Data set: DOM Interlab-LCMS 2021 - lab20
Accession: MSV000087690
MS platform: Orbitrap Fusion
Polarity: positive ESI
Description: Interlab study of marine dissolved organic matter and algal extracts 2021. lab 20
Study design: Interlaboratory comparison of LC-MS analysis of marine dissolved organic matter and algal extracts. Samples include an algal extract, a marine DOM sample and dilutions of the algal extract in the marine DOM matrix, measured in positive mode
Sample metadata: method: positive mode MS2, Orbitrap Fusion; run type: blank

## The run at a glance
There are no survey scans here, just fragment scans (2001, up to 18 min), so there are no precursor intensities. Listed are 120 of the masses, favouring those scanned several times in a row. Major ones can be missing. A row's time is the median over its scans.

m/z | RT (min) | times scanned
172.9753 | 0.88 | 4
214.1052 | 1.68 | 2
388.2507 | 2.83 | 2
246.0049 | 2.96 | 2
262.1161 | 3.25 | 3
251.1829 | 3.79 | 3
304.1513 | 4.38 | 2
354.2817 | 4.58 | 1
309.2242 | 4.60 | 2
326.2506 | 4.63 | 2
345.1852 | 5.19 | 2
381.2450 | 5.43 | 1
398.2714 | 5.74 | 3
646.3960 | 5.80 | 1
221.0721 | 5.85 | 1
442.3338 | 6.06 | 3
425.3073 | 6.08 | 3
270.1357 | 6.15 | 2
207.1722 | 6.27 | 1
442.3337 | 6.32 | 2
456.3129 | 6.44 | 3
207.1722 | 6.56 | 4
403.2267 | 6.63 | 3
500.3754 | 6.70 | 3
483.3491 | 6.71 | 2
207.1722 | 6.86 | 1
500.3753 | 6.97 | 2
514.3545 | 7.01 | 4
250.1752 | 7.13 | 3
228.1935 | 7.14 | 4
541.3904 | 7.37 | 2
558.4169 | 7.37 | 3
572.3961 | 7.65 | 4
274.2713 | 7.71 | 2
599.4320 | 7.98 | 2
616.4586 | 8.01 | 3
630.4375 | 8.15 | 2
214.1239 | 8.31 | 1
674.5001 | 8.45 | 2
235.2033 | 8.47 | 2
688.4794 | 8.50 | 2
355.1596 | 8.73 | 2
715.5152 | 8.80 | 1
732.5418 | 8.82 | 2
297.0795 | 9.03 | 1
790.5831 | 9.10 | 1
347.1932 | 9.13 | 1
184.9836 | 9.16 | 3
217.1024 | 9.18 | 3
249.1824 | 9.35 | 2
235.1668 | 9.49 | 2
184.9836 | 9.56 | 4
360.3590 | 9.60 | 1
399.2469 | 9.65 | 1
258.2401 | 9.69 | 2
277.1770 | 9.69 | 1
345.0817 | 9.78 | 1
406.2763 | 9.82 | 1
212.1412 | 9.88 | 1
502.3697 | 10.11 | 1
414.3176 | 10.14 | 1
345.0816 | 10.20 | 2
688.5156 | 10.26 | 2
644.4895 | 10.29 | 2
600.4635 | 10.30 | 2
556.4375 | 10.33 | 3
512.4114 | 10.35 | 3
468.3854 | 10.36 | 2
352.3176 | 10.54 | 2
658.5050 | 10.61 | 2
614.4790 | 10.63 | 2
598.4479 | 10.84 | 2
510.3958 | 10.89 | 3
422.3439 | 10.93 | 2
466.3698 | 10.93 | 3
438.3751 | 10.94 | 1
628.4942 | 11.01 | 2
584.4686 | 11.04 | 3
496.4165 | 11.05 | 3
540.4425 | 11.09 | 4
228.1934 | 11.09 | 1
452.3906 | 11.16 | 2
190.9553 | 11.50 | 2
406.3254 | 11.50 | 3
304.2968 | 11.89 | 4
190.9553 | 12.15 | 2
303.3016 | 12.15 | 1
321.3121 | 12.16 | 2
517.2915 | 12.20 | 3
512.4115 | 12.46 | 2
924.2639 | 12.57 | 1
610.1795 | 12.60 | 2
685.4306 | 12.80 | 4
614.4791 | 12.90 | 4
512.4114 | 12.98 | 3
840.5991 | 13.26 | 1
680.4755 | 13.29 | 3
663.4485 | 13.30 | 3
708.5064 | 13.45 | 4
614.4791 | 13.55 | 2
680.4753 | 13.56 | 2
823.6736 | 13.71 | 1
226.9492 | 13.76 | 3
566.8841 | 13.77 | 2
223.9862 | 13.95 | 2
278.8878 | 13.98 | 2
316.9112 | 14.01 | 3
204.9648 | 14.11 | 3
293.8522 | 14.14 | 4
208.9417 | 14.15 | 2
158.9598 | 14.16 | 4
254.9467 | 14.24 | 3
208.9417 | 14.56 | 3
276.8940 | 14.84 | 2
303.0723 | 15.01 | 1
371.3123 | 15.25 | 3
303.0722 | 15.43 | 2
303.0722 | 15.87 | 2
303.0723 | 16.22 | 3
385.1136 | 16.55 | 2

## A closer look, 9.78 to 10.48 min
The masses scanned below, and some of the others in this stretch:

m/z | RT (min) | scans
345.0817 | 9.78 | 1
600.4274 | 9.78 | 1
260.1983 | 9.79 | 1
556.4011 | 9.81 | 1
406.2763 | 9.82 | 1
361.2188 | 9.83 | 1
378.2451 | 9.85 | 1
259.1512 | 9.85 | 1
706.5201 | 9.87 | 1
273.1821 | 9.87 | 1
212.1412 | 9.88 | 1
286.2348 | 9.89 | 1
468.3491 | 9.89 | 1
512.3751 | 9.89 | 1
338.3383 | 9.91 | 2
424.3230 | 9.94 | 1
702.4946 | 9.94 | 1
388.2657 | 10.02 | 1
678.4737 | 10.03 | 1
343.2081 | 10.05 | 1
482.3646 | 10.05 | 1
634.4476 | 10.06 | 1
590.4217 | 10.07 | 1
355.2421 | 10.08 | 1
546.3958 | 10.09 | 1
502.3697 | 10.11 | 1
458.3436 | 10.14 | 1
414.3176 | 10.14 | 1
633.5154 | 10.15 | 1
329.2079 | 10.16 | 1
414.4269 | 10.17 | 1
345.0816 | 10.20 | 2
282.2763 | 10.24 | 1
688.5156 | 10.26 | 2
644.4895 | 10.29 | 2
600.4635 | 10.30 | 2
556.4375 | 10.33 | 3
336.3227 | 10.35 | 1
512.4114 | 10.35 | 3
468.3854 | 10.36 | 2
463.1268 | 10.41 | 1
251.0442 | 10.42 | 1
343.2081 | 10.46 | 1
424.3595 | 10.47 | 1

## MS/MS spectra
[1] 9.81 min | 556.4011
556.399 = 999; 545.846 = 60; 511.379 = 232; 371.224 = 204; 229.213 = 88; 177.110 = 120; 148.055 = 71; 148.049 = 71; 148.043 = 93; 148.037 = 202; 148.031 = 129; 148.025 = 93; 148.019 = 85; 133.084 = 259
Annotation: Candidate ion formulas, none certain: C27H58NO10+ 0.16. Losses from the precursor: CH3NO to 511.379. By mass alone: 133.084 C6H13O3+. Often a marker: 133.084 (polyethylene glycol unit); isomers are possible.

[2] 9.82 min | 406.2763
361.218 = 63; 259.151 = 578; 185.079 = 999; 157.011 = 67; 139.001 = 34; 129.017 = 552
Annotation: Ion C20H40NO7+, likely [M+NH4]+ of C20H36O7; structure open.
Candidates for C20H36O7 [M+NH4]+, with the chance of each: CCCCCCOC(=O)C(O)(CC(=O)OCCCC)CC(=O)OCCCC 28%; CCCCCCOC(=O)CC(O)(CC(=O)OCCCC)C(=O)OCCCC (in silico) 15%; tributyl 2-ethoxypropane-1,2,3-tricarboxylate, CCCCOC(=O)CC(CC(=O)OCCCC)(OCC)C(=O)OCCCC 4%; none of these 53%
Annotated peaks: 129.017 = C5H5O4+; 157.011 = C6H5O5+; 185.079 = C9H13O4+; 259.151 = C13H23O5+ (loss of C7H17NO2); 361.218 = C18H33O7+ (loss of C2H7N)

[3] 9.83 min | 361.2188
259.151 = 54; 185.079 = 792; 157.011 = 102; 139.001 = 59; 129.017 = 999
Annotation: Likely Tributyl citrate, CCCCOC(=O)CC(O)(CC(=O)OCCCC)C(=O)OCCCC (C18H32O7, [M+H]+).
Candidates for C18H32O7 [M+H]+, with the chance of each: Tributyl citrate, CCCCOC(=O)CC(O)(CC(=O)OCCCC)C(=O)OCCCC 82%; tris(2-methylpropyl) 2-hydroxypropane-1,2,3-tricarboxylate, CC(C)COC(=O)CC(O)(CC(=O)OCC(C)C)C(=O)OCC(C)C 5%; none of these 13%
Annotated peaks: 129.017 = C5H5O4+; 157.011 = C6H5O5+; 185.079 = C9H13O4+ (loss of C9H20O3); 259.151 = C13H23O5+ (loss of C5H10O2)

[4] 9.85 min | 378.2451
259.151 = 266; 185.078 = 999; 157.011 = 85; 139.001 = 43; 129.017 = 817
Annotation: Appears at about the same time as scan 3, and together they fit one molecule, C18H32O7, as [M+H]+ there and [M+NH4]+ here. Likely Tributyl citrate, CCCCOC(=O)CC(O)(CC(=O)OCCCC)C(=O)OCCCC (C18H32O7, [M+NH4]+). Class: Carboxylic acids and derivatives.
Candidates for C18H32O7 [M+NH4]+, with the chance of each: Tributyl citrate, CCCCOC(=O)CC(O)(CC(=O)OCCCC)C(=O)OCCCC 71%; tris(2-methylpropyl) 2-hydroxypropane-1,2,3-tricarboxylate, CC(C)COC(=O)CC(O)(CC(=O)OCC(C)C)C(=O)OCC(C)C 5%; dibutyl 2-(1-butylperoxyethenyl)-2-hydroxybutanedioate, C=C(OOCCCC)C(O)(CC(=O)OCCCC)C(=O)OCCCC 3%; none of these 21%
Annotated peaks: 129.017 = C5H5O4+; 157.011 = C6H5O5+; 185.078 = C9H13O4+; 259.151 = C13H23O5+ (loss of C5H13NO2)

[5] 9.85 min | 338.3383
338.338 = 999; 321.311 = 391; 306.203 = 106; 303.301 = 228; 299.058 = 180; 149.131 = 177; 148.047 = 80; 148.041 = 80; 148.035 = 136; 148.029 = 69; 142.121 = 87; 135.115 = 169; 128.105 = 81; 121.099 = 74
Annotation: Ion C22H44NO+, likely [M+H]+ of C22H43NO; structure open.
Annotated peaks: 121.099 = C9H13+; 128.105 = C7H14NO+; 135.115 = C10H15+; 142.121 = C8H16NO+ (loss of C14H28); 149.131 = C11H17+; 303.301 = C22H39+ (loss of H2O + NH3); 321.311 = C22H41O+ (loss of NH3); 338.338 = C22H44NO+ (precursor)

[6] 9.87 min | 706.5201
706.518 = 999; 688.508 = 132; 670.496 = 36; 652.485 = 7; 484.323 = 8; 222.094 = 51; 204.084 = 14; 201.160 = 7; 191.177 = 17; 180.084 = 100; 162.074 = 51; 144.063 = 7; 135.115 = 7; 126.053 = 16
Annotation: Ion C41H72NO8+, likely [M+H]+ of C41H71NO8; structure open. Class: Prenol lipids.
Annotated peaks: 126.053 = C6H8NO2+; 135.115 = C10H15+; 144.063 = C6H10NO3+; 162.074 = C6H12NO4+; 180.084 = C6H14NO5+; 191.177 = C14H23+; 204.084 = C8H14NO5+; 222.094 = C8H16NO6+; 652.485 = C41H66NO5+ (loss of 3 H2O); 670.496 = C41H68NO6+ (loss of 2 H2O); 688.508 = C41H70NO7+ (loss of H2O); 706.518 = C41H72NO8+ (precursor)

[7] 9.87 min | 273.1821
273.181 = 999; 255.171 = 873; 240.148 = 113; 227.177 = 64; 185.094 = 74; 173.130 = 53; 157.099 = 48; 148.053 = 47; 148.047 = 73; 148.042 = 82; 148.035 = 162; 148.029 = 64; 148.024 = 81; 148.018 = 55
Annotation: Ion C18H25O2+, likely [M+H]+ of C18H24O2; structure open.
Candidates for C18H24O2 [M+H]+, with the chance of each: Galaxolidone, CC1COC(=O)c2cc3c(cc21)C(C)(C)C(C)C3(C)C 20%; none of these 80%
Annotated peaks: 157.099 = C12H13+ (loss of C6H12O2); 173.130 = C13H17+ (loss of C5H8O2); 185.094 = C13H13O+ (loss of C5H12O); 227.177 = C17H23+ (loss of CH2O2); 240.148 = C17H20O+•; 255.171 = C18H23O+ (loss of H2O); 273.181 = C18H25O2+ (precursor)

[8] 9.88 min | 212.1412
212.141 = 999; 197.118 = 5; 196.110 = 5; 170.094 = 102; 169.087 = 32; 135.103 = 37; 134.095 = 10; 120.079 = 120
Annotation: [M+H]+ of C15H17N; best candidate, uncertain: N-phenyl-4-propan-2-ylaniline, CC(C)c1ccc(Nc2ccccc2)cc1. Class: Benzene and substituted derivatives.
Candidates for C15H17N [M+H]+, with the chance of each: N-phenyl-4-propan-2-ylaniline, CC(C)c1ccc(Nc2ccccc2)cc1 68%; none of these 32%
Annotated peaks: 120.079 = C8H10N+ (loss of C7H8); 134.095 = C9H12N+ (loss of C6H6); 135.103 = C9H13N+•; 169.087 = C12H11N+•; 170.094 = C12H12N+ (loss of C3H6); 196.110 = C14H14N+ (loss of CH4); 212.141 = C15H18N+ (precursor)

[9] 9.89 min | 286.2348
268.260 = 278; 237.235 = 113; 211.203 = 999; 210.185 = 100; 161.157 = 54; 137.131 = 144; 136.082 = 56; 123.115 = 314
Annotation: Composition C16H32NO3+; not identified further.
Annotated peaks: 123.115 = C9H15+ (loss of C7H17NO3); 137.131 = C10H17+ (loss of C6H15NO3); 211.203 = C14H27O+ (loss of C2H5NO2)

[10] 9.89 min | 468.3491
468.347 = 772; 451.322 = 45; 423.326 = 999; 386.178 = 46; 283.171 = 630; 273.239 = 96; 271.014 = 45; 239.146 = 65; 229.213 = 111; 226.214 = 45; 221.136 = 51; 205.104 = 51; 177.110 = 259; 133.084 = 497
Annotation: Candidate ion formulas, none certain: C23H50NO8+ 0.51. If C23H50NO8+: assigned ions: 451.322 C23H47O8+, 423.326 C22H47O7+, 283.171 C12H27O7+, 273.239 C16H33O3+, 239.146 C10H23O6+, 229.213 C14H29O2+, 226.214 C14H28NO+, 221.136 C10H21O5+, 205.104 C9H17O5+, 177.110 C8H17O4+, 133.084 C6H13O3+. Losses from the precursor: CH3NO to 423.326.

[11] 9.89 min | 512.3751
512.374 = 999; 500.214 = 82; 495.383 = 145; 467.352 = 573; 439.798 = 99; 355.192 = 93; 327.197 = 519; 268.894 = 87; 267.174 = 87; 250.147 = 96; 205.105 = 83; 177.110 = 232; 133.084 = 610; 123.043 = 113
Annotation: Candidate ion formulas, none certain: C25H54NO9+ 0.29. By mass alone: 133.084 C6H13O3+, 123.043 C7H7O2+. Often a marker: 133.084 (polyethylene glycol unit); isomers are possible.

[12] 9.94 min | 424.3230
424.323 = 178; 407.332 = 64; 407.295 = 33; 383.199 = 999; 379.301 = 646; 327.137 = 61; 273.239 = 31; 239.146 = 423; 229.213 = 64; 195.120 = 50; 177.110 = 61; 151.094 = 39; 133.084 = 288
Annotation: Losses from the precursor: CH3NO to 379.301. By mass alone: 133.084 C6H13O3+. Often a marker: 133.084 (polyethylene glycol unit); isomers are possible.

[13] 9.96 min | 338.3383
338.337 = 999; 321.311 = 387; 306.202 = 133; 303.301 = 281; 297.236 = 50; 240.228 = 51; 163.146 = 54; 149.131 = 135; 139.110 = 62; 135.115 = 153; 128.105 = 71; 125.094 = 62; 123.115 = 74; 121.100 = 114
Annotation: Likely the lipid FA 22:1 amide (C22H43NO, [M+H]+).
Annotated peaks: 121.100 = C9H13+; 123.115 = C9H15+; 125.094 = C8H13O+; 128.105 = C7H14NO+; 135.115 = C10H15+; 139.110 = C9H15O+ (loss of C13H29N); 149.131 = C11H17+; 163.146 = C12H19+; 240.228 = C15H30NO+ (loss of C7H14); 303.301 = C22H39+ (loss of H2O + NH3); 321.311 = C22H41O+ (loss of NH3); 338.337 = C22H44NO+ (precursor)

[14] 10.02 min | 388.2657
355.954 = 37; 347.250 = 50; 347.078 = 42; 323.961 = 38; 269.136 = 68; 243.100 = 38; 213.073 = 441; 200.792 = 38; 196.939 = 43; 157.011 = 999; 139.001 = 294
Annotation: Ion formula probably C20H38NO6+. Another ion of the same compound would help confirm this.
Annotated peaks: 157.011 = C6H5O5+; 213.073 = C10H13O5+

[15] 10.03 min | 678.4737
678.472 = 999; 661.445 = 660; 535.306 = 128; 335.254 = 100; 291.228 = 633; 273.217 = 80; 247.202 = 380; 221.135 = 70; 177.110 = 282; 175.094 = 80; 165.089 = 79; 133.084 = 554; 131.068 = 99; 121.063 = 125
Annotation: Ion formula probably C35H68NO11+.
Annotated peaks: 121.063 = C8H9O+; 131.068 = C6H11O3+; 133.084 = C6H13O3+; 165.089 = C10H13O2+; 175.094 = C8H15O4+; 177.110 = C8H17O4+; 221.135 = C10H21O5+; 247.202 = C17H27O+; 273.217 = C19H29O+; 291.228 = C19H31O2+; 335.254 = C21H35O3+; 535.306 = C26H47O11+ (loss of C9H21N); 661.445 = C35H65O11+ (loss of NH3); 678.472 = C35H68NO11+ (precursor)

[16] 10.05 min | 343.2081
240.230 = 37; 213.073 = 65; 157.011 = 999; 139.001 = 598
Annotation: Tentatively tributyl (Z)-prop-1-ene-1,2,3-tricarboxylate, CCCCOC(=O)C=C(CC(=O)OCCCC)C(=O)OCCCC or a related isomer (C18H30O6, [M+H]+). Class: Carboxylic acids and derivatives.
Annotated peaks: 157.011 = C6H5O5+ (loss of C12H26O); 213.073 = C10H13O5+ (loss of C8H18O)

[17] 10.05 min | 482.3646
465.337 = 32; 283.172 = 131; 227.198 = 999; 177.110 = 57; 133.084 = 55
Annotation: Likely CCCCCCCCCCCC(=O)OCCOCCOCCOCCOCCOCCO or a close isomer (C24H48O8, [M+NH4]+).
Annotated peaks: 133.084 = C6H13O3+; 177.110 = C8H17O4+; 227.198 = C14H27O2+; 283.172 = C12H27O7+ (loss of C12H25NO)

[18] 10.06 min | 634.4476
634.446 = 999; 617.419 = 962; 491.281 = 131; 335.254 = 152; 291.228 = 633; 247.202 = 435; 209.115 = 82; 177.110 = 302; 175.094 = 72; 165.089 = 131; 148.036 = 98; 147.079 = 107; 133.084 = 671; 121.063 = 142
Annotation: [M+NH4]+ of C33H60O10; best candidate, uncertain: Nonoxynol-9, CCCCCCCCCc1ccc(OCCOCCOCCOCCOCCOCCOCCOCCOCCO)cc1. Class: Phenol ethers.
Candidates for C33H60O10 [M+NH4]+, with the chance of each: Nonoxynol-9, CCCCCCCCCc1ccc(OCCOCCOCCOCCOCCOCCOCCOCCOCCO)cc1 51%; CCC(C)CCC(CC)c1ccc(OCCOCCOCCOCCOCCOCCOCCOCCOCCO)cc1 7%; CCC(C)CC(C)(CC)c1ccc(OCCOCCOCCOCCOCCOCCOCCOCCOCCO)cc1 6%; CCCCCCC(C)(C)c1ccc(OCCOCCOCCOCCOCCOCCOCCOCCOCCO)cc1 5%; none of these 31%
Annotated peaks: 121.063 = C8H9O+; 133.084 = C6H13O3+; 147.079 = C10H11O+; 165.089 = C10H13O2+; 175.094 = C8H15O4+; 177.110 = C8H17O4+; 209.115 = C12H17O3+; 247.202 = C17H27O+; 291.228 = C19H31O2+; 335.254 = C21H35O3+; 491.281 = C24H43O10+ (loss of C9H21N); 617.419 = C33H61O10+ (loss of NH3); 634.446 = C33H64NO10+ (precursor)

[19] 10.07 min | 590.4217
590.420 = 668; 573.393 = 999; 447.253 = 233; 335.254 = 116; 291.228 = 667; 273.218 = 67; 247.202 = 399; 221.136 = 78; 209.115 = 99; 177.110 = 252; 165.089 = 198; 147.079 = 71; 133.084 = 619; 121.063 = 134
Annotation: Tentatively CCCCCCCCCc1ccc(OCCOCCOCCOCCOCCOCCOCCOCCO)cc1 or a related isomer (C31H56O9, [M+NH4]+). Class: Benzene and substituted derivatives.
Candidates for C31H56O9 [M+NH4]+, with the chance of each: CCCCCCC(C)(C)c1ccc(OCCOCCOCCOCCOCCOCCOCCOCCO)cc1 19%; CCCCCCCCCc1ccc(OCCOCCOCCOCCOCCOCCOCCOCCO)cc1 19%; none of these 62%
Annotated peaks: 121.063 = C8H9O+; 147.079 = C10H11O+; 165.089 = C10H13O2+; 209.115 = C12H17O3+; 247.202 = C17H27O+; 273.218 = C19H29O+; 291.228 = C19H31O2+; 447.253 = C22H39O9+ (loss of C9H21N); 573.393 = C31H57O9+ (loss of NH3); 590.420 = C31H60NO9+ (precursor)

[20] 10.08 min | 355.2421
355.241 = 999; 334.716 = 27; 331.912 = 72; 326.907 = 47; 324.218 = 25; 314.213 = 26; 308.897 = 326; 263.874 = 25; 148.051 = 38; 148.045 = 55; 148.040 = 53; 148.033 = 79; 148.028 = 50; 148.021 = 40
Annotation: Ion formula probably C18H36NaO5+. Another ion of the same compound would help confirm this.

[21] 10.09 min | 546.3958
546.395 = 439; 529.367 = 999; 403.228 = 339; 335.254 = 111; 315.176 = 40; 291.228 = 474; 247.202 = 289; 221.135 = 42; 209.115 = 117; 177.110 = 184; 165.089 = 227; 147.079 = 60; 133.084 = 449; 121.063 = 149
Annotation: Ion C29H56NO8+, likely [M+NH4]+ of C29H52O8; structure open.
Candidates for C29H52O8 [M+NH4]+, with the chance of each: CCCCCCC(C)(C)c1ccc(OCCOCCOCCOCCOCCOCCOCCO)cc1 31%; CCCCCCCCCc1ccc(OCCOCCOCCOCCOCCOCCOCCO)cc1 15%; CCC(C)CCC(CC)c1ccc(OCCOCCOCCOCCOCCOCCOCCO)cc1 5%; CC(C)CCCCCCc1ccc(OCCOCCOCCOCCOCCOCCOCCO)cc1 4%; none of these 45%
Annotated peaks: 121.063 = C8H9O+; 147.079 = C10H11O+; 165.089 = C10H13O2+; 209.115 = C12H17O3+; 221.135 = C10H21O5+; 247.202 = C17H27O+; 291.228 = C19H31O2+; 315.176 = C16H27O6+; 403.228 = C20H35O8+ (loss of C9H21N); 529.367 = C29H53O8+ (loss of NH3); 546.395 = C29H56NO8+ (precursor)

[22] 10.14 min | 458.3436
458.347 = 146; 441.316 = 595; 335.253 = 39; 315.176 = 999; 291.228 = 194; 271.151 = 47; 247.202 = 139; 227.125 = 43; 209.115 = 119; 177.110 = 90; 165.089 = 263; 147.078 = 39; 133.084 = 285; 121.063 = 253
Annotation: Ion C25H48NO6+, likely [M+NH4]+ of C25H44O6; structure open.
Candidates for C25H44O6 [M+NH4]+, with the chance of each: CCCCCCC(C)(C)c1ccc(OCCOCCOCCOCCOCCO)cc1 50%; CCCCCCCCCc1ccc(OCCOCCOCCOCCOCCO)cc1 6%; CCC(C)CCC(CC)c1ccc(OCCOCCOCCOCCOCCO)cc1 4%; CCCCCC(C)(CC)c1ccc(OCCOCCOCCOCCOCCO)cc1 4%; none of these 36%
Annotated peaks: 121.063 = C8H9O+; 165.089 = C10H13O2+; 209.115 = C12H17O3+; 227.125 = C12H19O4+; 247.202 = C17H27O+; 271.151 = C14H23O5+ (loss of C11H25NO); 315.176 = C16H27O6+ (loss of C9H21N); 441.316 = C25H45O6+ (loss of NH3); 458.347 = C25H48NO6+ (precursor)

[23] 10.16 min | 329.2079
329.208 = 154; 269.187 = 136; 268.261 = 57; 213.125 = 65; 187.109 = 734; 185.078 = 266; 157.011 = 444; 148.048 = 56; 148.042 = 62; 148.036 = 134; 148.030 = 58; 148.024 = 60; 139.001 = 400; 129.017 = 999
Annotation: Ion formula probably C21H29O3+. This spectrum alone may not be enough to confirm it. Much of the strong signal is not assigned to this ion.

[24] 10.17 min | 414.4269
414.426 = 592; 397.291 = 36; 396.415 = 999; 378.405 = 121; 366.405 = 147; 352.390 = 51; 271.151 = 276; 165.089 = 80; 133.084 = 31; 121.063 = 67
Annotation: Ion C26H56NO2+, likely [M+H]+ of C26H55NO2; structure open.
Annotated peaks: 352.390 = C24H50N+ (loss of C2H6O2); 366.405 = C25H52N+ (loss of CH4O2); 378.405 = C26H52N+ (loss of 2 H2O); 396.415 = C26H54NO+ (loss of H2O); 414.426 = C26H56NO2+ (precursor)

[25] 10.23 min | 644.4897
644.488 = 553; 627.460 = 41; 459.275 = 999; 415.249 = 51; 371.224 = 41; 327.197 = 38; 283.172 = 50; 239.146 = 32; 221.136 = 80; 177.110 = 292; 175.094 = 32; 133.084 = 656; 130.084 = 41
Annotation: Tentatively CCCCCCCCCCCCOCCOCCOCCOCCOCCOCCOCCOCCOCCOCCO or a related isomer (C32H66O11, [M+NH4]+).
Annotated peaks: 133.084 = C6H13O3+; 177.110 = C8H17O4+; 221.136 = C10H21O5+; 283.172 = C12H27O7+; 371.224 = C16H35O9+; 415.249 = C18H39O10+; 459.275 = C20H43O11+ (loss of C12H27N); 627.460 = C32H67O11+ (loss of NH3); 644.488 = C32H70NO11+ (precursor)

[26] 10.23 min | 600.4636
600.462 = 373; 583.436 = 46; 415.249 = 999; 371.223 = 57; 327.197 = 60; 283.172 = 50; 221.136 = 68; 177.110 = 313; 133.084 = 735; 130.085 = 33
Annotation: Tentatively Polidocanol, CCCCCCCCCCCCOCCOCCOCCOCCOCCOCCOCCOCCOCCO or a related isomer (C30H62O10, [M+NH4]+).
Annotated peaks: 133.084 = C6H13O3+; 177.110 = C8H17O4+; 221.136 = C10H21O5+; 283.172 = C12H27O7+; 327.197 = C14H31O8+; 371.223 = C16H35O9+; 415.249 = C18H39O10+ (loss of C12H27N); 583.436 = C30H63O10+ (loss of NH3); 600.462 = C30H66NO10+ (precursor)

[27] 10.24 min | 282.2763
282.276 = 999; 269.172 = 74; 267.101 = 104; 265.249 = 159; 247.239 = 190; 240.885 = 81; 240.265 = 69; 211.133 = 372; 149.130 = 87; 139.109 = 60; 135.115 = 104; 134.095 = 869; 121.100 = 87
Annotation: Composition C18H36NO+; not identified further.

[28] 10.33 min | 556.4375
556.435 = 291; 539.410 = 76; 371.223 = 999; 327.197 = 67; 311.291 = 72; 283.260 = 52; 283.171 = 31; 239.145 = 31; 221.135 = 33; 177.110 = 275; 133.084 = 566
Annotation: Tentatively Octaethylene glycol monododecyl ether, CCCCCCCCCCCCOCCOCCOCCOCCOCCOCCOCCOCCO or a related isomer (C28H58O9, [M+NH4]+).
Annotated peaks: 133.084 = C6H13O3+; 177.110 = C8H17O4+; 283.260 = C18H35O2+; 327.197 = C14H31O8+; 371.223 = C16H35O9+ (loss of C12H27N); 539.410 = C28H59O9+ (loss of NH3); 556.435 = C28H62NO9+ (precursor)

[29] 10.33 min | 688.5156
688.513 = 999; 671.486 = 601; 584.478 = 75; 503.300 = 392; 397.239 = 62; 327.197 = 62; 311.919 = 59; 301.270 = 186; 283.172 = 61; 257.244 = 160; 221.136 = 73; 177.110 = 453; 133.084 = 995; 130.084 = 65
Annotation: By mass alone: 133.084 C6H13O3+, 130.084 C6H12NO2+. Often a marker: 133.084 (polyethylene glycol unit); isomers are possible.

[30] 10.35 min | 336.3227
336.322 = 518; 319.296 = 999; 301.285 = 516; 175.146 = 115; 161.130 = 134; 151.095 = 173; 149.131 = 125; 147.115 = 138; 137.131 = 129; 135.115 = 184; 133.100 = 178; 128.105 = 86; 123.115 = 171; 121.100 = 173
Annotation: Composition C22H42NO+; not identified further.
Annotated peaks: 121.100 = C9H13+; 123.115 = C9H15+; 128.105 = C7H14NO+; 133.100 = C10H13+; 135.115 = C10H15+; 137.131 = C10H17+ (loss of C12H25NO); 147.115 = C11H15+; 149.131 = C11H17+ (loss of C11H25NO); 161.130 = C12H17+; 175.146 = C13H19+; 301.285 = C22H37+ (loss of H2O + NH3); 319.296 = C22H39O+ (loss of NH3); 336.322 = C22H42NO+ (precursor)

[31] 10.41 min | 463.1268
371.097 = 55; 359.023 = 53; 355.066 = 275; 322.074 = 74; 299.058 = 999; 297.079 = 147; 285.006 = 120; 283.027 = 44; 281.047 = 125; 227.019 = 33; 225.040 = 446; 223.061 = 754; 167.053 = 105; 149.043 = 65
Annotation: Level 2: C23H25F3N2O5S | [M+H-2H2O]+ | CC1CN(c2ccc(OC(F)(F)F)cc2)CC(C)N1S(=O)(=O)c1cccc2c1CC(C(=O)O)C2.
Annotated peaks: 281.047 = C16H11NO2S+•; 297.079 = C20H10FN2+; 299.058 = C16H13NO3S+•; 355.066 = C19H10F3N2O2+

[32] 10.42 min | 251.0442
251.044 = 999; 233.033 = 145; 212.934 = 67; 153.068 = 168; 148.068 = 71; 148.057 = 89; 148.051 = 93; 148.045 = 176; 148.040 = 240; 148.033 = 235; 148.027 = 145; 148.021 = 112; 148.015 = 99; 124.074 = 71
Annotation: Losses from the precursor: H2O to 233.033, H3PO4 to 153.068.

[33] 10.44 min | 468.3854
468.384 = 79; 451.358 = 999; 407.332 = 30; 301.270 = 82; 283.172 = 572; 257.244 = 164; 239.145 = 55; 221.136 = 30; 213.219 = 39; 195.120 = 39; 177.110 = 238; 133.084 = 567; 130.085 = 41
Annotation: Ion C24H54NO7+, likely [M+NH4]+ of C24H50O7; structure open.
Candidates for C24H50O7 [M+NH4]+, with the chance of each: Hexaethylene glycol monododecyl ether, CCCCCCCCCCCCOCCOCCOCCOCCOCCOCCO 45%; CCCCCCCCCCC(C)OCCOCCOCCOCCOCCOCCO (in silico) 4%; CCCCCCCC(CCCC)OCCOCCOCCOCCOCCOCCO 3%; none of these 48%
Annotated peaks: 239.145 = C10H23O6+; 257.244 = C16H33O2+; 283.172 = C12H27O7+ (loss of C12H27N); 451.358 = C24H51O7+ (loss of NH3); 468.384 = C24H54NO7+ (precursor)

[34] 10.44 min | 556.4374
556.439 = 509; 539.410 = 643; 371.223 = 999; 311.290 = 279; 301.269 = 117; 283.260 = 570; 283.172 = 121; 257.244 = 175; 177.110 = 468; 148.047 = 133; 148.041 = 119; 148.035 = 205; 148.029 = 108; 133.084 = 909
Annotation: Losses from the precursor: NH3 to 539.410. By mass alone: 133.084 C6H13O3+. Often a marker: 133.084 (polyethylene glycol unit); isomers are possible.

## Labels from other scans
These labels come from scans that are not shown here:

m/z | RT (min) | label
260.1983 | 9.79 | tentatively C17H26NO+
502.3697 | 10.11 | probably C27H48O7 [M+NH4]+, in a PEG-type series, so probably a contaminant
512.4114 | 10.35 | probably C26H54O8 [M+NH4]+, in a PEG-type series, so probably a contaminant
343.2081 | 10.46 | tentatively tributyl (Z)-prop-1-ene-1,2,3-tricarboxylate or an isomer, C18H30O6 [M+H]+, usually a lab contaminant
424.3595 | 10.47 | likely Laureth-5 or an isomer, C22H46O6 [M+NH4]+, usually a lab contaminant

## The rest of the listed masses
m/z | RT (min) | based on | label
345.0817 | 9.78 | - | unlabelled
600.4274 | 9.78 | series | likely an ethoxylated polymer, in a series with steps of C2H4O
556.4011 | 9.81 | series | likely an ethoxylated polymer, in a series with steps of C2H4O
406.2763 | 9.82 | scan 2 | probably C20H36O7 [M+NH4]+
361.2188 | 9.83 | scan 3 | likely Tributyl citrate, C18H32O7 [M+H]+, usually a lab contaminant
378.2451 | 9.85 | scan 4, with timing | probably [M+NH4]+ of the molecule that gives 361.2188 (likely Tributyl citrate), usually a lab contaminant
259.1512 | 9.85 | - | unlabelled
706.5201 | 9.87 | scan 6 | probably C41H71NO8 [M+H]+
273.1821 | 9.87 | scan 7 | probably C18H24O2 [M+H]+
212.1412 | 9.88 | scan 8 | tentatively N-phenyl-4-propan-2-ylaniline, C15H17N [M+H]+, usually a lab contaminant
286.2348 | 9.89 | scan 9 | C16H32NO3+
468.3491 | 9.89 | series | likely an ethoxylated polymer, in a series with steps of C2H4O
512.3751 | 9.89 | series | likely an ethoxylated polymer, in a series with steps of C2H4O
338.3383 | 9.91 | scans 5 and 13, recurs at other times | likely FA 22:1 amide, C22H43NO [M+H]+, usually a lab contaminant (perhaps background, or a peak's tail)
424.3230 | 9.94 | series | likely an ethoxylated polymer, in a series with steps of C2H4O
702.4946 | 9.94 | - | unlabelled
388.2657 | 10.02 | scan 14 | tentatively C20H38NO6+
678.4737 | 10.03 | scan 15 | tentatively C35H68NO11+, in a PEG-type series, so probably a contaminant
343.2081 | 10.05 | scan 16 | tentatively tributyl (Z)-prop-1-ene-1,2,3-tricarboxylate or an isomer, C18H30O6 [M+H]+, usually a lab contaminant
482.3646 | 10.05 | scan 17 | likely CCCCCCCCCCCC(=O)OCCOCCOCCOCCOCCOCCO or an isomer, C24H48O8 [M+NH4]+, usually a lab contaminant
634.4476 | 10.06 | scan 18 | tentatively Nonoxynol-9, C33H60O10 [M+NH4]+, usually a lab contaminant
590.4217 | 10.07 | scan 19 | tentatively CCCCCCCCCc1ccc(OCCOCCOCCOCCOCCOCCOCCOCCO)cc1 or an isomer, C31H56O9 [M+NH4]+, usually a lab contaminant
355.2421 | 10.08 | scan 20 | tentatively C18H36NaO5+
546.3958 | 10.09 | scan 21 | probably C29H52O8 [M+NH4]+, in a PEG-type series, so probably a contaminant
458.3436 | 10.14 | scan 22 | probably C25H44O6 [M+NH4]+, in a PEG-type series, so probably a contaminant
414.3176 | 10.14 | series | likely an ethoxylated polymer, in a series with steps of C2H4O
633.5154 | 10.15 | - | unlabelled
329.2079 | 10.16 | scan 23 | tentatively C21H29O3+ (the spectrum may be mixed)
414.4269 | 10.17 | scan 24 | probably C26H55NO2 [M+H]+
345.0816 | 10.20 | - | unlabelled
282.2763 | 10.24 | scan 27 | probably C18H36NO+
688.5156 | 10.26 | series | likely an ethoxylated polymer, in a series with steps of C2H4O
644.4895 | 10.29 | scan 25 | tentatively CCCCCCCCCCCCOCCOCCOCCOCCOCCOCCOCCOCCOCCOCCO or an isomer, C32H66O11 [M+NH4]+, usually a lab contaminant
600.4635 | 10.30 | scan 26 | tentatively Polidocanol or an isomer, C30H62O10 [M+NH4]+, usually a lab contaminant
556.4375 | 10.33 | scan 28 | tentatively Octaethylene glycol monododecyl ether or an isomer, C28H58O9 [M+NH4]+, usually a lab contaminant
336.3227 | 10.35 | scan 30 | C22H42NO+
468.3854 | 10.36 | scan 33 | probably C24H50O7 [M+NH4]+, in a PEG-type series, so probably a contaminant
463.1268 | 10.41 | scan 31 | putatively CC1CN(c2ccc(OC(F)(F)F)cc2)CC(C)N1S(=O)(=O)c1cccc2c1CC(C(=O)O)C2, C23H25F3N2O5S [M+H-2H2O]+
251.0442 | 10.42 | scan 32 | unlabelled

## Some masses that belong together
- At 9.83 min, 2 masses probably come from one molecule, likely Tributyl citrate (C18H32O7), usually a lab contaminant: 361.2188 [M+H]+ and 378.2451 [M+NH4]+.